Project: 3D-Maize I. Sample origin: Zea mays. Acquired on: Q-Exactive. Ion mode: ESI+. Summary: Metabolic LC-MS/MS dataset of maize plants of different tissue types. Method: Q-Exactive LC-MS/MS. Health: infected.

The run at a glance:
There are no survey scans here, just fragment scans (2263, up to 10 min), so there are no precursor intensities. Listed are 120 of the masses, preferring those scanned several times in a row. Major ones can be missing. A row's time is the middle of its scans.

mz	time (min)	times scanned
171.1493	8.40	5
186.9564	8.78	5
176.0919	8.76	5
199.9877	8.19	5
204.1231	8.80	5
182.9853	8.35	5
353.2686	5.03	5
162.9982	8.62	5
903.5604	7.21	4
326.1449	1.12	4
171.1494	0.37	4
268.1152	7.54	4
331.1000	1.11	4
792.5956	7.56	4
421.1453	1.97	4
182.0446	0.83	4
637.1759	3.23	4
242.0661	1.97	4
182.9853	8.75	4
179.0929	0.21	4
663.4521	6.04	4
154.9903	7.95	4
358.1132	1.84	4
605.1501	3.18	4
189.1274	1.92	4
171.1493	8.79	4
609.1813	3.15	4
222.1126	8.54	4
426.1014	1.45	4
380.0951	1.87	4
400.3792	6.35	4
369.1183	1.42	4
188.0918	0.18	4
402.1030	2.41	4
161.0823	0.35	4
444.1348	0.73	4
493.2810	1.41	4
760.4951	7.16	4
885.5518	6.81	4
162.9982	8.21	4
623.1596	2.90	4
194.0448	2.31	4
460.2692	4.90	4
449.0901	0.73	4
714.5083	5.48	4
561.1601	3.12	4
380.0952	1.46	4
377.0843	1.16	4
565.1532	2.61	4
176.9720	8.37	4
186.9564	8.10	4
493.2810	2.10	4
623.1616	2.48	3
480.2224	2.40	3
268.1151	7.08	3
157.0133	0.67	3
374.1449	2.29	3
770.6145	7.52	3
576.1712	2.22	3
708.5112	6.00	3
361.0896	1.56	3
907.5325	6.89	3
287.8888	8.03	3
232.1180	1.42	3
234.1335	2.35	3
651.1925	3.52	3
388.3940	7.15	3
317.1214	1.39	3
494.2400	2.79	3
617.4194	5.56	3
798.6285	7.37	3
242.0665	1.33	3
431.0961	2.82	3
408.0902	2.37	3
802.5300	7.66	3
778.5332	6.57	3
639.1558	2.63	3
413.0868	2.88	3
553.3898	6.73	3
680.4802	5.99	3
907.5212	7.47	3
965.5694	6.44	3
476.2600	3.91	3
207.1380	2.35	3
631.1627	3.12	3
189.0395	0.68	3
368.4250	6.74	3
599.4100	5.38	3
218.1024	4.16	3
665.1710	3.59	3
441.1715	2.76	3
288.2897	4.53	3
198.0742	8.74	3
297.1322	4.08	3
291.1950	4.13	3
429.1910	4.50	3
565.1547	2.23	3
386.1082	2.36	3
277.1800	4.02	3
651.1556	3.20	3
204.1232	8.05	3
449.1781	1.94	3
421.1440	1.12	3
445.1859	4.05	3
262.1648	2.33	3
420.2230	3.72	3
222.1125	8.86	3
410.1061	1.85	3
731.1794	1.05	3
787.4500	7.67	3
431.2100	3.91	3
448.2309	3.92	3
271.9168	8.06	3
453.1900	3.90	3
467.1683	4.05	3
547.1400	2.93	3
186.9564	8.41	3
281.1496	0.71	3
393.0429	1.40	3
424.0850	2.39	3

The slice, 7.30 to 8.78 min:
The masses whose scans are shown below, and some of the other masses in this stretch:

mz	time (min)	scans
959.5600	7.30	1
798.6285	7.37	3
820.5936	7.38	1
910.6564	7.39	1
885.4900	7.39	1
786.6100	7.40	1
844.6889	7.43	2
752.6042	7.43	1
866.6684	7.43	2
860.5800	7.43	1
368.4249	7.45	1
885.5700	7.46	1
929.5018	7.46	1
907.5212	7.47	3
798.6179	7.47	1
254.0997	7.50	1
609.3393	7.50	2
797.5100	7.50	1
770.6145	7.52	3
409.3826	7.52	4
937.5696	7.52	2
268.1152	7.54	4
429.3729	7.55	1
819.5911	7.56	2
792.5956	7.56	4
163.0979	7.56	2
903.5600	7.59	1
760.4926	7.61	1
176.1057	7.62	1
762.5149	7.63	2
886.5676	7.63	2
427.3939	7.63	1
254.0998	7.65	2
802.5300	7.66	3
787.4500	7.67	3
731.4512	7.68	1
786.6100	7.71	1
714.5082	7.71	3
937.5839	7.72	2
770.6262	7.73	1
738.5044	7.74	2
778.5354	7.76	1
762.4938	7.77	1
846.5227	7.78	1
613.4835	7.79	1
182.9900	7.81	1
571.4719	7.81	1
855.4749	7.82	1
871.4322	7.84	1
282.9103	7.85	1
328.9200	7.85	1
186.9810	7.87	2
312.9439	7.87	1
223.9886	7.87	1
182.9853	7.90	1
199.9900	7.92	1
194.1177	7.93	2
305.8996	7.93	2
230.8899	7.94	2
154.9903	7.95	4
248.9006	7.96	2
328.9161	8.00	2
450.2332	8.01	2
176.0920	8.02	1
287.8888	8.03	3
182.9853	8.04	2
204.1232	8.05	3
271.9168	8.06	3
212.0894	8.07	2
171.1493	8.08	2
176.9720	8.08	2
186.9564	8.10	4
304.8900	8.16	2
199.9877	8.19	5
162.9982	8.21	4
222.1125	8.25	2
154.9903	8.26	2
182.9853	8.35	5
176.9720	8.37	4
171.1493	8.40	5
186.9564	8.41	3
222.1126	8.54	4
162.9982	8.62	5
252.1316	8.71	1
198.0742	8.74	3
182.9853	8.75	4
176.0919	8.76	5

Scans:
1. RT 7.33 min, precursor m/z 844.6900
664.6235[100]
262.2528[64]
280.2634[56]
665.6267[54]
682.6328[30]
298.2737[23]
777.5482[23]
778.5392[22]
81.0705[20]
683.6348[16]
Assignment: Tentatively the lipid HexCer 42:1;O4 (C48H93NO10, [M+H]+).
Assigned peaks:
  683.6348: C46H83O3+
  682.6328: C42H84NO5+
  665.6267: C46H81O2+
  664.6235: C42H82NO4+
  298.2737: C18H36NO2+
  280.2634: C18H34NO+
  262.2528: C18H32N+
  81.0705: C6H9+

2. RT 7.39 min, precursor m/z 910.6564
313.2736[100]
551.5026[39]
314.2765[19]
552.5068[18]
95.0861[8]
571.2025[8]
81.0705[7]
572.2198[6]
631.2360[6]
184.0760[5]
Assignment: Low-mass fragments fit 95.0861 C7H11+, 81.0705 C6H9+.

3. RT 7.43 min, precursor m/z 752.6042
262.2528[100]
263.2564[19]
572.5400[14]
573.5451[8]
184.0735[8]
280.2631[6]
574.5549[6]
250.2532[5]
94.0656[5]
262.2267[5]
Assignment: Ion formula probably C44H82NO8+.
Assigned peaks:
  574.5549: C38H72NO2+
  573.5451: C35H73O5+
  572.5400: C38H70NO2+
  280.2631: C18H34NO+
  262.2528: C18H32N+
  250.2532: C17H32N+
  94.0656: C6H8N+

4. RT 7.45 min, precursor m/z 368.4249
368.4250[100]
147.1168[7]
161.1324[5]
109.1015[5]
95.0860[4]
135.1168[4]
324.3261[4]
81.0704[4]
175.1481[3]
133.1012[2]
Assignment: Ion formula probably C25H54N+. This spectrum alone may not be enough to confirm it.

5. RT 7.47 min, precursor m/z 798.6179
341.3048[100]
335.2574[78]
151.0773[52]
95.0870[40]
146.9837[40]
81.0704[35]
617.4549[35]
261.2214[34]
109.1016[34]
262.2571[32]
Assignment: Low-mass fragments fit 109.1016 C8H13+, 81.0704 C6H9+.

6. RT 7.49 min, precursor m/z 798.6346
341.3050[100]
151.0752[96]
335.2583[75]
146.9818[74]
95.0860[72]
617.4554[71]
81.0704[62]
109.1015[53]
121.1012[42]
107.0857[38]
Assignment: Low-mass fragments fit 121.1012 C9H13+, 109.1015 C8H13+, 107.0857 C8H11+, 95.0860 C7H11+, 81.0704 C6H9+.

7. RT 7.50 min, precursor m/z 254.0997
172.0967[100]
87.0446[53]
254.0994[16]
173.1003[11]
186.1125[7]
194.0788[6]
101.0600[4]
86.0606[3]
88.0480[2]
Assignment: Tentatively 2-[acetyl(2-acetyloxyethyl)amino]ethyl acetate, CC(=O)OCCN(CCOC(C)=O)C(C)=O (C10H17NO5, [M+Na]+).
Chance of each structure for C10H17NO5 [M+Na]+:
  2-[acetyl(2-acetyloxyethyl)amino]ethyl acetate, CC(=O)OCCN(CCOC(C)=O)C(C)=O 0.65
  something else 0.35
Assigned peaks:
  254.0994: precursor
  194.0788: C8H13NNaO3+ loss of C2H4O2
  186.1125: C9H16NO3+ loss of CHNaO2
  172.0967: C8H14NO3+ loss of C2H3NaO2
  87.0446: C4H7O2+

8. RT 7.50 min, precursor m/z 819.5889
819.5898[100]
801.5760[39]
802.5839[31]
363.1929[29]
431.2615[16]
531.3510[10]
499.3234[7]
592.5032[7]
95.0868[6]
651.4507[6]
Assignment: Ion formula probably C53H80NaO5+.

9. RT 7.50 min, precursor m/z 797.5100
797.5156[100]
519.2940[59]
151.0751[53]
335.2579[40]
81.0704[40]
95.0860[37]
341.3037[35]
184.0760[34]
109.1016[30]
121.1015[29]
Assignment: Low-mass fragments fit 121.1015 C9H13+, 109.1016 C8H13+, 95.0860 C7H11+, 81.0704 C6H9+.

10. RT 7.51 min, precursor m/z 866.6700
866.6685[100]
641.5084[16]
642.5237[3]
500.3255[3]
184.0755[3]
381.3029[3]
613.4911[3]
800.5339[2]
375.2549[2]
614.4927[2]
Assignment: Appears at about the same time as scan 1, and the two masses fit one molecule, C48H93NO10, as [M+H]+ there and [M+Na]+ here. The ion is then C48H93NNaO10+.

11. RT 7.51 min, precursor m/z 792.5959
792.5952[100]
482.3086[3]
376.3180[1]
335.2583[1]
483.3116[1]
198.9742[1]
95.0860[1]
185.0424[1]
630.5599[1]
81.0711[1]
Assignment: Likely formula C44H83NO9 ([M+Na]+, ion C44H83NNaO9+).
Assigned peaks:
  792.5952: precursor
  482.3086: C24H45NNaO7+
  376.3180: C22H43NNaO2+
  335.2583: C21H35O3+
  185.0424: C6H10NaO5+
  95.0860: C7H11+

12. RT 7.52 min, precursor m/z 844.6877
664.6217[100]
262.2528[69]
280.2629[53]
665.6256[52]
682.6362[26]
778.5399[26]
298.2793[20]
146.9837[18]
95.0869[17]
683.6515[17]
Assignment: Tentatively the lipid HexCer 42:1;O4 (C48H93NO10, [M+H]+). A better scan would help confirm this.
Assigned peaks:
  682.6362: C42H84NO5+
  665.6256: C46H81O2+
  664.6217: C42H82NO4+
  280.2629: C18H34NO+
  262.2528: C18H32N+

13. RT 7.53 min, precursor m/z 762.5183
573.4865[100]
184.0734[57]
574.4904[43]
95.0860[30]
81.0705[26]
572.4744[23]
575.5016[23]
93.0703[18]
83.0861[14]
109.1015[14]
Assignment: Low-mass fragments fit 109.1015 C8H13+, 95.0860 C7H11+, 93.0703 C7H9+, 83.0861 C6H11+, 81.0705 C6H9+.

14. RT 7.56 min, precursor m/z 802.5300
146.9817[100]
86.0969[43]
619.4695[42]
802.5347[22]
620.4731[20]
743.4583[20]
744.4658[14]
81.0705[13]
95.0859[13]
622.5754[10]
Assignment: Precursor loses C3H9N to 743.4583. Low-mass fragments fit 95.0859 C7H11+, 86.0969 C5H12N+, 81.0705 C6H9+.

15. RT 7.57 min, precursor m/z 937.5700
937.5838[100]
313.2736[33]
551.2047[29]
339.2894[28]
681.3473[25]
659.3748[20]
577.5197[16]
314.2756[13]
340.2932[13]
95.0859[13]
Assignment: Low-mass fragments fit 95.0859 C7H11+.

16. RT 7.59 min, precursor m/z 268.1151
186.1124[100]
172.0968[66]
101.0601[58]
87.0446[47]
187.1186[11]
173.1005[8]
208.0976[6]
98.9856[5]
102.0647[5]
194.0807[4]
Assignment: Likely formula C11H19NO5 ([M+Na]+, ion C11H19NNaO5+). This ion alone may not settle the call.
Assigned peaks:
  208.0976: C11H14NO3+
  194.0807: C10H12NO3+
  186.1124: C9H16NO3+ loss of C2H3NaO2
  172.0968: C8H14NO3+ loss of C3H5NaO2
  101.0601: C5H9O2+
  87.0446: C4H7O2+

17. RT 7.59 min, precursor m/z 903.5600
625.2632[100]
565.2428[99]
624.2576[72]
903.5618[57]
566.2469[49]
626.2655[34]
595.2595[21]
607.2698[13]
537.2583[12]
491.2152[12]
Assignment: Ion formula probably C55H75N4O7+. A better scan would help confirm this.
Assigned peaks:
  903.5618: precursor
  624.2576: C35H36N4O7+•
  607.2698: C38H39O7+
  595.2595: C36H37NO7+•
  565.2428: C33H33N4O5+
  537.2583: C30H37N2O7+

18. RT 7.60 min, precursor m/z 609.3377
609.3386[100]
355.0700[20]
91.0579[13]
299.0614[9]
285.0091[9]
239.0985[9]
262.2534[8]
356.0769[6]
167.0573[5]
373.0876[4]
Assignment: Reads as siloxane background ion.

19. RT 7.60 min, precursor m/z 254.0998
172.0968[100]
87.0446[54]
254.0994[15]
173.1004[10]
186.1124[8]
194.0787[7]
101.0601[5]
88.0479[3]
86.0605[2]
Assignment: Tentatively 2-[acetyl(2-acetyloxyethyl)amino]ethyl acetate, CC(=O)OCCN(CCOC(C)=O)C(C)=O (C10H17NO5, [M+Na]+).
Chance of each structure for C10H17NO5 [M+Na]+:
  2-[acetyl(2-acetyloxyethyl)amino]ethyl acetate, CC(=O)OCCN(CCOC(C)=O)C(C)=O 0.65
  something else 0.35
Assigned peaks:
  254.0994: precursor
  194.0787: C8H13NNaO3+ loss of C2H4O2
  186.1124: C9H16NO3+ loss of CHNaO2
  172.0968: C8H14NO3+ loss of C2H3NaO2
  101.0601: C5H9O2+
  87.0446: C4H7O2+

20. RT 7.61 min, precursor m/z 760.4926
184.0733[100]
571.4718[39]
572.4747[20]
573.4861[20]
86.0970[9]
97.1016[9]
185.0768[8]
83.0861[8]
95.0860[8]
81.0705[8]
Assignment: Formula only (level 4): ion C43H71NO8P+; adduct uncertain.
Assigned peaks:
  573.4861: C37H65O4+
  571.4718: C37H63O4+
  184.0733: C5H15NO4P+
  97.1016: C7H13+
  95.0860: C7H11+
  86.0970: C5H12N+
  83.0861: C6H11+
  81.0705: C6H9+

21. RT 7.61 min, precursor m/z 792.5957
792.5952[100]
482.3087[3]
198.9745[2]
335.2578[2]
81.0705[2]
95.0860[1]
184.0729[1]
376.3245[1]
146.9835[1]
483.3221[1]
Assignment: Low-mass fragments fit 95.0860 C7H11+, 81.0705 C6H9+.

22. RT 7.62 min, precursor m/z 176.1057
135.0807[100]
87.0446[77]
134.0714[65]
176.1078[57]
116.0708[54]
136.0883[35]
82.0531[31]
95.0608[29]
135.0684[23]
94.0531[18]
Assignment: Ion formula probably C11H14NO+.

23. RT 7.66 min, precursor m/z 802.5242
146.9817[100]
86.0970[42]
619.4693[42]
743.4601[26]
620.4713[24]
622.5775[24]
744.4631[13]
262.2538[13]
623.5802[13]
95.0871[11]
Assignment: Tentatively the lipid PC 36:6 (C44H76NO8P, [M+Na]+). What was isolated is the M+2 isotope of that ion.

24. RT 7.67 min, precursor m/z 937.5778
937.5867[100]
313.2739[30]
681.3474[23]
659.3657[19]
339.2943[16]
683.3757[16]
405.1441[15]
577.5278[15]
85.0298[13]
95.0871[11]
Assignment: Unknown.

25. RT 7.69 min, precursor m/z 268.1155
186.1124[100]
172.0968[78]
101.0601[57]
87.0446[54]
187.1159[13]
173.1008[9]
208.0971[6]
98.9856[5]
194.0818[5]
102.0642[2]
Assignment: Likely formula C11H19NO5 ([M+Na]+, ion C11H19NNaO5+). Class: Carboxylic acids and derivatives. This ion alone may not settle the call.
Assigned peaks:
  208.0971: C11H14NO3+
  194.0818: C10H12NO3+
  186.1124: C9H16NO3+ loss of C2H3NaO2
  172.0968: C8H14NO3+ loss of C3H5NaO2
  101.0601: C5H9O2+
  87.0446: C4H7O2+

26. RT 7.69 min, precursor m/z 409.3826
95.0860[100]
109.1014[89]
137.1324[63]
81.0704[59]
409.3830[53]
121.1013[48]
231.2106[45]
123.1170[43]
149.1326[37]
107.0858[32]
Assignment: Composition C30H49+; not identified further. A better scan would help confirm this.
Assigned peaks:
  409.3830: precursor
  231.2106: C17H27+
  149.1326: C11H17+
  137.1324: C10H17+
  123.1170: C9H15+
  121.1013: C9H13+
  109.1014: C8H13+
  107.0858: C8H11+
  95.0860: C7H11+
  81.0704: C6H9+

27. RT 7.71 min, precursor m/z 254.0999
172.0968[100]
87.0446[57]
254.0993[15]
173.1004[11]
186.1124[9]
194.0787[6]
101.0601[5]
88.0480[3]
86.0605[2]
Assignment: Tentatively 2-[acetyl(2-acetyloxyethyl)amino]ethyl acetate, CC(=O)OCCN(CCOC(C)=O)C(C)=O (C10H17NO5, [M+Na]+). Class: Carboxylic acids and derivatives.
Chance of each structure for C10H17NO5 [M+Na]+:
  2-[acetyl(2-acetyloxyethyl)amino]ethyl acetate, CC(=O)OCCN(CCOC(C)=O)C(C)=O 0.65
  something else 0.35
Assigned peaks:
  254.0993: precursor
  194.0787: C8H13NNaO3+ loss of C2H4O2
  186.1124: C9H16NO3+ loss of CHNaO2
  172.0968: C8H14NO3+ loss of C2H3NaO2
  101.0601: C5H9O2+
  87.0446: C4H7O2+

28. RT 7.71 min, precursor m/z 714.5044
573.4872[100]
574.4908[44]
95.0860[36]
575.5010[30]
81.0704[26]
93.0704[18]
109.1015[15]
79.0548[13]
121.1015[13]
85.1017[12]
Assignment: phosphatidylethanolamine; PE 34:3; C39H72NO8P; [M+H]+.
Assigned peaks:
  573.4872: C37H65O4+
  121.1015: C9H13+
  109.1015: C8H13+
  95.0860: C7H11+
  93.0704: C7H9+
  85.1017: C6H13+
  81.0704: C6H9+
  79.0548: C6H7+

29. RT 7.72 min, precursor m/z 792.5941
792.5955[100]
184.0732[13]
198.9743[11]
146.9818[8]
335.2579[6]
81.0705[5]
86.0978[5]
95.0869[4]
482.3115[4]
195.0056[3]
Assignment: Low-mass fragments fit 81.0705 C6H9+.

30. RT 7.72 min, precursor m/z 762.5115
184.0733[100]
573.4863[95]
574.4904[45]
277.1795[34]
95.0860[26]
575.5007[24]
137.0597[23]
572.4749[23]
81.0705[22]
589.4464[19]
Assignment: Low-mass fragments fit 95.0860 C7H11+, 81.0705 C6H9+.

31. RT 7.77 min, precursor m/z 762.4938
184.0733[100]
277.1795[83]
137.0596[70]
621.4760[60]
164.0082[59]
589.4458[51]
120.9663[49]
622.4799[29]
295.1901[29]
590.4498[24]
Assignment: Precursor loses C2H8NO4P to 621.4760.

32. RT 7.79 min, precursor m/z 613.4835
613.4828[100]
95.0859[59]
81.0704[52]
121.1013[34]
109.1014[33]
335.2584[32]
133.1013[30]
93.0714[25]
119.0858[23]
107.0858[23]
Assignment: Composition C39H65O5+; not identified further. Class: Glycerolipids.
Assigned peaks:
  613.4828: precursor
  335.2584: C21H35O3+
  133.1013: C10H13+
  121.1013: C9H13+
  119.0858: C9H11+
  109.1014: C8H13+
  107.0858: C8H11+
  95.0859: C7H11+
  81.0704: C6H9+

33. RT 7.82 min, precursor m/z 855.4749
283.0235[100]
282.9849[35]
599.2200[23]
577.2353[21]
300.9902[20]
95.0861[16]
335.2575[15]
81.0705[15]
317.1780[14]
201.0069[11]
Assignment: Low-mass fragments fit 95.0861 C7H11+, 81.0705 C6H9+.

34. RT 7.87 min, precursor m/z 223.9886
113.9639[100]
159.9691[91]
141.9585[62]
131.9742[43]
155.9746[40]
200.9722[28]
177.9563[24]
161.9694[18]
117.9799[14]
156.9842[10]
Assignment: Reads as inorganic or metal-containing ion.

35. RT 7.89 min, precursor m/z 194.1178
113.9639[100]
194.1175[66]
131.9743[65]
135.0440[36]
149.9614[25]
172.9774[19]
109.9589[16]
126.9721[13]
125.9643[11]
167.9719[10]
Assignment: Ion formula probably C11H16NO2+. Some main peaks are unassigned, so the spectrum may be mixed.

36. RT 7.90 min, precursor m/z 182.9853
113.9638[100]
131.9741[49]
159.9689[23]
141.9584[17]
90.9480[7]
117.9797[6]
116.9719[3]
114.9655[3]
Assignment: Reads as inorganic or metal-containing ion.

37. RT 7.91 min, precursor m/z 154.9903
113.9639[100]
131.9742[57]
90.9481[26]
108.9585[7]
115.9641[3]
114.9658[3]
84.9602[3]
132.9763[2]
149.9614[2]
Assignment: Reads as inorganic or metal-containing ion.

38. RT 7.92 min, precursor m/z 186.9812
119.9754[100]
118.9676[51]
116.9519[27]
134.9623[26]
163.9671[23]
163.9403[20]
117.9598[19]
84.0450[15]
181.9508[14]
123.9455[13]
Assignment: Reads as inorganic or metal-containing ion.

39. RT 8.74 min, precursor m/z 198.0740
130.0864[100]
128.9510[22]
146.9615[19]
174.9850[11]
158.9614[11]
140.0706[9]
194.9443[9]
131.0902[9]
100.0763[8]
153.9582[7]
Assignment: Likely formula C7H13NO4 ([M+Na]+, ion C7H13NNaO4+). Class: Carboxylic acids and derivatives. This ion alone may not settle the call.
Assigned peaks:
  140.0706: C7H10NO2+
  130.0864: C6H12NO2+ loss of CHNaO2
  100.0763: C5H10NO+ loss of C2H3NaO3

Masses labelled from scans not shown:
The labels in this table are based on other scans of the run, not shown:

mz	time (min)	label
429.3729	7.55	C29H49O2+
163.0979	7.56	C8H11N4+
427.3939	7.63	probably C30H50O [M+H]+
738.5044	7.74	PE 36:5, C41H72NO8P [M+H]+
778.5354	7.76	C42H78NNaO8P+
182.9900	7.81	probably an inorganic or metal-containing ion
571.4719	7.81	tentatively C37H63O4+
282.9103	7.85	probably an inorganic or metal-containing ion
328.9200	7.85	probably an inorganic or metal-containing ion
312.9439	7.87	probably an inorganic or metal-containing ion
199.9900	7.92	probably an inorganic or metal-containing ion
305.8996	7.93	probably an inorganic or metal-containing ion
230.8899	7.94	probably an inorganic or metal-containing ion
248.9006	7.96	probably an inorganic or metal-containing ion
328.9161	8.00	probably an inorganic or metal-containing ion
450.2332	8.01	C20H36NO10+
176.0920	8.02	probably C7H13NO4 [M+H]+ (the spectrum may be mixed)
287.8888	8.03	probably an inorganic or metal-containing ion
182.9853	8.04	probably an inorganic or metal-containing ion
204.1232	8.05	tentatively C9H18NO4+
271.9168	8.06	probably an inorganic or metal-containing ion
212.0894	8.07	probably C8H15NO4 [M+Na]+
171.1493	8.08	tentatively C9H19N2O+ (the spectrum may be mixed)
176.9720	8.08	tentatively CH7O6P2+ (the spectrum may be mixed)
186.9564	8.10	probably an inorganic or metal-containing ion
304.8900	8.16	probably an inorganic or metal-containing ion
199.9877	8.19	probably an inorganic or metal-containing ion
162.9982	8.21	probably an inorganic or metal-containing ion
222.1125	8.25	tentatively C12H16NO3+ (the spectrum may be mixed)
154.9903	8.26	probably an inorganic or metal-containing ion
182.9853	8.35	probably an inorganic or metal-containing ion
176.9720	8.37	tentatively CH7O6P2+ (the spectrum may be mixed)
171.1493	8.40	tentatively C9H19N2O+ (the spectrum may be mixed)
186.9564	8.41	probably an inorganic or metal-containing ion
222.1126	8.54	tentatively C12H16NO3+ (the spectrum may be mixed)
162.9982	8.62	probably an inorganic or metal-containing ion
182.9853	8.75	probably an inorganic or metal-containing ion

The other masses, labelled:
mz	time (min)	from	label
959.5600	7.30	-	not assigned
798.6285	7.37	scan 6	not assigned
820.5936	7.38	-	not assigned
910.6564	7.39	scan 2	not assigned
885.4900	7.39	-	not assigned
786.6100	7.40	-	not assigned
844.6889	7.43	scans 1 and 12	tentatively HexCer 42:1;O4, C48H93NO10 [M+H]+
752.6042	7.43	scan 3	tentatively C44H82NO8+
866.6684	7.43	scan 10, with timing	probably [M+Na]+ of the molecule that gives 844.6889 (tentatively HexCer 42:1;O4)
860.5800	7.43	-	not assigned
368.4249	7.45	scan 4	tentatively C25H54N+
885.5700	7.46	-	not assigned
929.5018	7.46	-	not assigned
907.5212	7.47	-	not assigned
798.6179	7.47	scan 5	not assigned
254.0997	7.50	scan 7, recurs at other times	tentatively 2-[acetyl(2-acetyloxyethyl)amino]ethyl acetate, C10H17NO5 [M+Na]+, usually a lab contaminant (perhaps background, or a peak's tail)
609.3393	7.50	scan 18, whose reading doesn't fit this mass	not assigned
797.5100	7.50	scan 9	not assigned
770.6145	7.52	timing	probably [M+H]+ of the molecule that gives 792.5956 (C44H83NO9)
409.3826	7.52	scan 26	probably C30H49+
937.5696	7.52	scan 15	not assigned
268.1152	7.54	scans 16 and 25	probably C11H19NO5 [M+Na]+
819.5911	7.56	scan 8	tentatively C53H80NaO5+
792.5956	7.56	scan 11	probably C44H83NO9 [M+Na]+
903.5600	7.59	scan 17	tentatively C55H75N4O7+
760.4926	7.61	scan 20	C43H71NO8P+
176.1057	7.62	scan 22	tentatively C11H14NO+
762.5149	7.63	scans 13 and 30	not assigned
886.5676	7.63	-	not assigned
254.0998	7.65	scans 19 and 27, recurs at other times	tentatively 2-[acetyl(2-acetyloxyethyl)amino]ethyl acetate, C10H17NO5 [M+Na]+, usually a lab contaminant (perhaps background, or a peak's tail)
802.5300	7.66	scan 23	perhaps an isotope peak of C44H76NNaO8P+
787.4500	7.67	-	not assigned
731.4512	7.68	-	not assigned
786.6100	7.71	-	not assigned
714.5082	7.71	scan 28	PE 34:3, C39H72NO8P [M+H]+
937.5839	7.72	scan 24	not assigned
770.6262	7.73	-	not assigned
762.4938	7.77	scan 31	not assigned
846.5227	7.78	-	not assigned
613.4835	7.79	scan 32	C39H65O5+
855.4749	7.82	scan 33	not assigned
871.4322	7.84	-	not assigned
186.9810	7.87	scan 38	probably an inorganic or metal-containing ion
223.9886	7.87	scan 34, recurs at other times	probably an inorganic or metal-containing ion (perhaps background, or a peak's tail)
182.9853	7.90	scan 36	probably an inorganic or metal-containing ion
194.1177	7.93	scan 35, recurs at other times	tentatively C11H16NO2+ (the spectrum may be mixed) (perhaps background, or a peak's tail)
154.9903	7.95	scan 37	probably an inorganic or metal-containing ion
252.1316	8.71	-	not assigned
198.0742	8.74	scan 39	probably C7H13NO4 [M+Na]+
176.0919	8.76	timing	probably [M+H]+ of the molecule that gives 198.0742 (C7H13NO4)

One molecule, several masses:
- At 7.43 min, 2 masses probably come from one molecule, tentatively HexCer 42:1;O4 (C48H93NO10): 844.6889 [M+H]+ and 866.6684 [M+Na]+.
- At 7.56 min, 2 masses probably come from one molecule, C44H83NO9: 792.5956 [M+Na]+ and 770.6145 [M+H]+.
- At 8.74 min, 2 masses probably come from one molecule, C7H13NO4: 198.0742 [M+Na]+ and 176.0919 [M+H]+.